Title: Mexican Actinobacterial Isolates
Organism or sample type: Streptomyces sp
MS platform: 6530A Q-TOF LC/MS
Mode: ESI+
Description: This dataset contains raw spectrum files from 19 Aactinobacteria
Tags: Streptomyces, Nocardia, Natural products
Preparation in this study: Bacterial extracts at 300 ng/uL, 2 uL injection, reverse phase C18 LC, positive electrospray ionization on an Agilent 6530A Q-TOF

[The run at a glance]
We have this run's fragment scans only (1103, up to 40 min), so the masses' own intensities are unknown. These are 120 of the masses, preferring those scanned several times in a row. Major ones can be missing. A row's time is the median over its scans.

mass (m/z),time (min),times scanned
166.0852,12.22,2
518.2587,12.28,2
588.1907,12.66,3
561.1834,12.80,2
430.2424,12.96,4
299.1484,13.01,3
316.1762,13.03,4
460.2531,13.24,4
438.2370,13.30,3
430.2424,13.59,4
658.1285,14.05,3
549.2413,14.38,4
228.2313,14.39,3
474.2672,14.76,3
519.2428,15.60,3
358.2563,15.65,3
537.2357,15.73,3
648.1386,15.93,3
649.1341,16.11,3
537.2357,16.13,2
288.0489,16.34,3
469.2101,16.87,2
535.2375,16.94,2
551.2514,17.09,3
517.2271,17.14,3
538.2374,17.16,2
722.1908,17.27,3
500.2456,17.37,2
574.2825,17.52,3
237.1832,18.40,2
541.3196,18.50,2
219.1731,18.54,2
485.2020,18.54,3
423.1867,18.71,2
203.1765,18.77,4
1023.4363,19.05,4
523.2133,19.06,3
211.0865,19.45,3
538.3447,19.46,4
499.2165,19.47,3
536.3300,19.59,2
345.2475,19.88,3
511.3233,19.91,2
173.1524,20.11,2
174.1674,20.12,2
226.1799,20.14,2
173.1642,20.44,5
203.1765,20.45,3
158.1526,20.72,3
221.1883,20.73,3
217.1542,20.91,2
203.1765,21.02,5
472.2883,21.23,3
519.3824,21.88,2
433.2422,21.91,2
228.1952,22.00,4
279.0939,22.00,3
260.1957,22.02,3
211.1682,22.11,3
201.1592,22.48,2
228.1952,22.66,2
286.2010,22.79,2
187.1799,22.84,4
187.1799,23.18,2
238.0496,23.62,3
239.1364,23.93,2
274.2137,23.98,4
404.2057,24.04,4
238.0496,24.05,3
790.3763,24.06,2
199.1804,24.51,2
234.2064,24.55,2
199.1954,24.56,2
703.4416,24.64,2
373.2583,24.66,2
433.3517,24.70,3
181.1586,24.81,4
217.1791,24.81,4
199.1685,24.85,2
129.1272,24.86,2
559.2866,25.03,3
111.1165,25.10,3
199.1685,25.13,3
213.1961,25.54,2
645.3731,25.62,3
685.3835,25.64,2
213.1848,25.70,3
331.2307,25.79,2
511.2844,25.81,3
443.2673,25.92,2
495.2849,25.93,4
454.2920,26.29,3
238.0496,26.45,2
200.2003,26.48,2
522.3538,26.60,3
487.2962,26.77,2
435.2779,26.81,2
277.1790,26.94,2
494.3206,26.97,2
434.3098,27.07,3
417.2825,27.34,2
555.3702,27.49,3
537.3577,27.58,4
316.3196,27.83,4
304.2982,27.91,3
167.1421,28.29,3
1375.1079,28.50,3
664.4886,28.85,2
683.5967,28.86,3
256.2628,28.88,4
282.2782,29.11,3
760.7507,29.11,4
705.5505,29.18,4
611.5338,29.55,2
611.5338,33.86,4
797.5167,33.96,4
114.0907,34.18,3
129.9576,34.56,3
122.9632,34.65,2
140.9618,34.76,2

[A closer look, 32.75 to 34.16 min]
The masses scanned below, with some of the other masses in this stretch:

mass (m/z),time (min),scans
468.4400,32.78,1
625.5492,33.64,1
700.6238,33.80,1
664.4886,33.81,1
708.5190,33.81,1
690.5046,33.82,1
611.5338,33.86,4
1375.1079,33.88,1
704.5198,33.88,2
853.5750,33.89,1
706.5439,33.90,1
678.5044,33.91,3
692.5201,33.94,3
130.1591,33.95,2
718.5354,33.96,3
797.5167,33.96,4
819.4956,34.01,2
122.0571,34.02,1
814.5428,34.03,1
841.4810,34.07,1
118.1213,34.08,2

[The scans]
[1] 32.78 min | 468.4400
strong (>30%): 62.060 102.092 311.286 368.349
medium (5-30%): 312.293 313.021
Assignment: Best ion formula, uncertain: C29H58NO3+. This scan alone may not settle the call. (p = 0.78).
Peak assignments: 62.060 C2H8NO+; 102.092 C5H12NO+; 312.293 C19H38NO2+; 368.349 C23H46NO2+

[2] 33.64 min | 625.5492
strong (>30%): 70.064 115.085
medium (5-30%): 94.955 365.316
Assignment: [M+H]+ of C37H72N2O5; probably NAOrn 15:0/17:0, CCCCCCCCCCCCCCC(=O)OC(CCCCCCCC)CCCCCCCC(=O)NC(CCCN)C(=O)O or a near isomer. (p = 0.72).
Peak assignments: 70.064 C4H8N+; 115.085 C5H11N2O+; 365.316 C22H41N2O2+

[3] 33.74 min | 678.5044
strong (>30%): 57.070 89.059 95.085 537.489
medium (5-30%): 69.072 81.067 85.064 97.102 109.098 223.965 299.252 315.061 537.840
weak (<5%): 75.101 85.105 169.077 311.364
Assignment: phosphatidylethanolamine; PE 31:0; C36H72NO8P; [M+H]+.
Peak assignments: 57.070 C4H9+; 85.064 C5H9O+; 95.085 C7H11+; 97.102 C7H13+; 537.489 C34H65O4+

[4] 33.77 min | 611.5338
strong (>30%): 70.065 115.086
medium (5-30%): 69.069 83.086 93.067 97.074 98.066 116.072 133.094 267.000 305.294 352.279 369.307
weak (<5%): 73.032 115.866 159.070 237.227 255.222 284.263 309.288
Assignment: Likely formula C36H70N2O5 ([M+H]+, ion C36H71N2O5+). This scan alone may not settle the call. (p = 0.92).
Peak assignments: 69.069 C5H9+; 70.065 C4H8N+; 83.086 C6H11+; 93.067 C2H9N2O2+; 115.086 C5H11N2O+; 116.072 C5H10NO2+; 305.294 C20H37N2+; 369.307 C21H41N2O3+
Possible structures for C36H70N2O5 [M+H]+ (probability): CCCCCCCCCCCCCCCC(=O)OC(CCCCCCC)CCCCCCC(=O)NC(CCCN)C(=O)O (0.08); CCCCCCCCCCCCCCCC(=O)OC(CCCCCCCCCCCC)CC(=O)NC(CCCN)C(=O)O (in silico) (0.06); none of these (0.86)

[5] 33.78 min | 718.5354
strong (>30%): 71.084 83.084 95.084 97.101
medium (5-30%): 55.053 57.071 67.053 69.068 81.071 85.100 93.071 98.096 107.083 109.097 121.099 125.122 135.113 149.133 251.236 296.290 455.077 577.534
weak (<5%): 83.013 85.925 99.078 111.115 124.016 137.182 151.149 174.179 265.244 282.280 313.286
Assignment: Composition C39H77NO8P+; not identified further. (p = 0.99).
Peak assignments: 55.053 C4H7+; 57.071 C4H9+; 67.053 C5H7+; 69.068 C5H9+; 71.084 C5H11+; 81.071 C6H9+; 83.084 C6H11+; 85.100 C6H13+; 93.071 C7H9+; 95.084 C7H11+; 97.101 C7H13+; 98.096 C6H12N+; 124.016 C2H7NO3P+; 149.133 C11H17+; 251.236 C17H31O+; 577.534 C34H74O4P+

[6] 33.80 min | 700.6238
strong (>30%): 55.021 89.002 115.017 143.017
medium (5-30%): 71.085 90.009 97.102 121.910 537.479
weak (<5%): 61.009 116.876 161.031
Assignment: Small ions: 97.102 C7H13+, 71.085 C5H11+.

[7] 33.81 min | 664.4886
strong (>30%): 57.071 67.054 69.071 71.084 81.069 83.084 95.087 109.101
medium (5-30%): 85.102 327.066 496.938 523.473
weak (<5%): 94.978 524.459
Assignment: Composition C35H71NO8P+; not identified further. (p = 0.99).
Peak assignments: 57.071 C4H9+; 67.054 C5H7+; 69.071 C5H9+; 71.084 C5H11+; 81.069 C6H9+; 83.084 C6H11+; 85.102 C6H13+; 95.087 C7H11+; 109.101 C8H13+; 523.473 C33H63O4+

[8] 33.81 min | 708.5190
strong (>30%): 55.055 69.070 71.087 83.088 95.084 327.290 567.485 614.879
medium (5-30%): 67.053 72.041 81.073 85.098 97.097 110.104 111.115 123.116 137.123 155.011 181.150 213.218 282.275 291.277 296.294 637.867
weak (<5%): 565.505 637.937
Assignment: Small ions: 71.087 C5H11+, 69.070 C5H9+, 55.055 C4H7+. Ranked ion formulas (unconfirmed): C37H75NO9P+, score 0.17.

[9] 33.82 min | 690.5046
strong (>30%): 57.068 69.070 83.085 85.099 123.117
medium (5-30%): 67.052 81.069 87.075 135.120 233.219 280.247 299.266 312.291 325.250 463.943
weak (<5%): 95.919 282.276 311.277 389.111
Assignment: Likely formula C37H69O8P ([M+NH4]+, ion C37H73NO8P+). (p = 0.73).
Peak assignments: 57.068 C4H9+; 69.070 C5H9+; 81.069 C6H9+; 83.085 C6H11+; 123.117 C9H15+; 312.291 C19H38NO2+

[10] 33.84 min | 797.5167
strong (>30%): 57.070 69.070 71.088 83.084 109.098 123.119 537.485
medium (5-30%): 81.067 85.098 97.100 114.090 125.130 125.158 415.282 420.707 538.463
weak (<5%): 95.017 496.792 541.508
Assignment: Best ion formula, uncertain: C40H78O13P+. Another ion of the same compound would help confirm this. (p = 0.67).
Peak assignments: 57.070 C4H9+; 69.070 C5H9+; 83.084 C6H11+; 97.100 C7H13+

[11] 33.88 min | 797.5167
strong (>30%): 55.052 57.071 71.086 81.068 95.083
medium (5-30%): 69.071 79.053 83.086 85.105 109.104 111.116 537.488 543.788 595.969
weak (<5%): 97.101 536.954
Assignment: [M+H]+ of PI 31:0, C40H77O13P. (p = 0.95).
Peak assignments: 57.071 C4H9+; 69.071 C5H9+; 71.086 C5H11+; 79.053 C6H7+; 81.068 C6H9+; 83.086 C6H11+; 111.116 C8H15+; 537.488 C34H65O4+

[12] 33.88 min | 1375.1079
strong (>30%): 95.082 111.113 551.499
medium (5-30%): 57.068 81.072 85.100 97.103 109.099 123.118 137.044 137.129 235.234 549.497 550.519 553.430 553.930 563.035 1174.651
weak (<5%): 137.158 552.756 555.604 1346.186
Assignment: Small ions: 123.118 C9H15+, 97.103 C7H13+, 85.100 C6H13+, 57.068 C4H9+.

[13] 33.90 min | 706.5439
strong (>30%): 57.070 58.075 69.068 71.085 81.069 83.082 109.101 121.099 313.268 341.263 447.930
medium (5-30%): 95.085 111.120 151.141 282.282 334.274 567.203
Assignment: Best ion formula, uncertain: C38H77NO8P+. (p = 0.53).
Peak assignments: 57.070 C4H9+; 69.068 C5H9+; 71.085 C5H11+; 81.069 C6H9+; 95.085 C7H11+; 109.101 C8H13+; 121.099 C9H13+; 282.282 C18H36NO+; 334.274 C21H36NO2+

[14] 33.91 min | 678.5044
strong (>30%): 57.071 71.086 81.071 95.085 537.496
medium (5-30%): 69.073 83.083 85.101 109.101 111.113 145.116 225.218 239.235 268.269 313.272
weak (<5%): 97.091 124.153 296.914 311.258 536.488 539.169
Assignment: Composition C36H73NO8P+; not identified further. (p = 0.99).
Peak assignments: 57.071 C4H9+; 71.086 C5H11+; 81.071 C6H9+; 85.101 C6H13+; 95.085 C7H11+; 109.101 C8H13+; 239.235 C16H31O+; 313.272 C19H37O3+

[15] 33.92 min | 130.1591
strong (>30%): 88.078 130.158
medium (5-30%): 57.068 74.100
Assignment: Best ion formula, uncertain: C8H20N+.

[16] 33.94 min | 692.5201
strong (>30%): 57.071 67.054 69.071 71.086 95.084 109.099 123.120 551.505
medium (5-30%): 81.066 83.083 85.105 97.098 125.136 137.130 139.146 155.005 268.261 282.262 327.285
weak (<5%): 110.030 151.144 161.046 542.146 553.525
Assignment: phosphatidylethanolamine; PE 32:0; C37H74NO8P; [M+H]+.
Peak assignments: 57.071 C4H9+; 67.054 C5H7+; 69.071 C5H9+; 71.086 C5H11+; 95.084 C7H11+; 139.146 C10H19+; 268.261 C17H34NO+; 551.505 C35H67O4+

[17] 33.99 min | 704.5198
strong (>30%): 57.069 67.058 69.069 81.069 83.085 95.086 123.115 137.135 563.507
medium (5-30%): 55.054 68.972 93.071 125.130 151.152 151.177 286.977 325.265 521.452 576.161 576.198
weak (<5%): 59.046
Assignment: PE 33:1, C38H74NO8P, [M+H]+; phosphatidylethanolamine by its class-specific fragments.
Peak assignments: 55.054 C4H7+; 57.069 C4H9+; 69.069 C5H9+; 81.069 C6H9+; 83.085 C6H11+; 93.071 C7H9+; 95.086 C7H11+; 123.115 C9H15+; 563.507 C36H67O4+

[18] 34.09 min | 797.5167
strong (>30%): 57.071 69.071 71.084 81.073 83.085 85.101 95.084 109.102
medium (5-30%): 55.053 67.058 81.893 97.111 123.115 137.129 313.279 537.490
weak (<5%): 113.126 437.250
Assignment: [M+H]+ of PI 31:0, C40H77O13P. (p = 0.95).
Peak assignments: 55.053 C4H7+; 57.071 C4H9+; 69.071 C5H9+; 71.084 C5H11+; 83.085 C6H11+; 85.101 C6H13+; 95.084 C7H11+; 109.102 C8H13+; 537.490 C34H65O4+

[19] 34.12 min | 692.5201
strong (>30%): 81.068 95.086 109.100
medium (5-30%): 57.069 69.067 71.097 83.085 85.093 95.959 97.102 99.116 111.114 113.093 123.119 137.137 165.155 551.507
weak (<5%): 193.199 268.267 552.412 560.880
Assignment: Composition C37H75NO8P+; not identified further. (p = 0.91).
Peak assignments: 57.069 C4H9+; 81.068 C6H9+; 83.085 C6H11+; 95.086 C7H11+; 97.102 C7H13+; 99.116 C7H15+; 109.100 C8H13+; 551.507 C35H67O4+

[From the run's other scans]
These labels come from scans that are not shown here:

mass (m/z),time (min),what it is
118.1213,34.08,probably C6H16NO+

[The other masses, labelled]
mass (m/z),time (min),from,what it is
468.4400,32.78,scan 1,tentatively C29H58NO3+
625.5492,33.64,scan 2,"likely NAOrn 15:0/17:0 or an isomer, C37H72N2O5 [M+H]+"
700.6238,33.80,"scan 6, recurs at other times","no label (perhaps background, or a peak's tail)"
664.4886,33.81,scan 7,C35H71NO8P+
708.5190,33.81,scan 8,no label
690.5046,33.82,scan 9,probably C37H69O8P [M+NH4]+
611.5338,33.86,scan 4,probably C36H70N2O5 [M+H]+
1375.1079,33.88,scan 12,no label
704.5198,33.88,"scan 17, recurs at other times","PE 33:1, C38H74NO8P [M+H]+ (perhaps background, or a peak's tail)"
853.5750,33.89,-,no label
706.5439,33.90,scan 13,tentatively C38H77NO8P+
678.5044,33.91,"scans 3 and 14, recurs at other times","PE 31:0, C36H72NO8P [M+H]+ (perhaps background, or a peak's tail)"
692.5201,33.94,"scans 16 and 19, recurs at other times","PE 32:0, C37H74NO8P [M+H]+ (perhaps background, or a peak's tail)"
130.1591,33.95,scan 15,tentatively C8H20N+
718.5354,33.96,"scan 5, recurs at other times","C39H77NO8P+ (perhaps background, or a peak's tail)"
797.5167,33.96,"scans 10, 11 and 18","PI 31:0, C40H77O13P [M+H]+"
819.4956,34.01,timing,probably [M+Na]+ of the molecule that gives 797.5167 (PI 31:0)
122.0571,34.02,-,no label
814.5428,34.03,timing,probably [M+NH4]+ of the molecule that gives 797.5167 (PI 31:0)
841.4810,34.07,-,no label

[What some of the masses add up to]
- At 33.96 min, 3 masses probably come from one molecule, PI 31:0 (C40H77O13P): 797.5167 [M+H]+, 819.4956 [M+Na]+ and 814.5428 [M+NH4]+.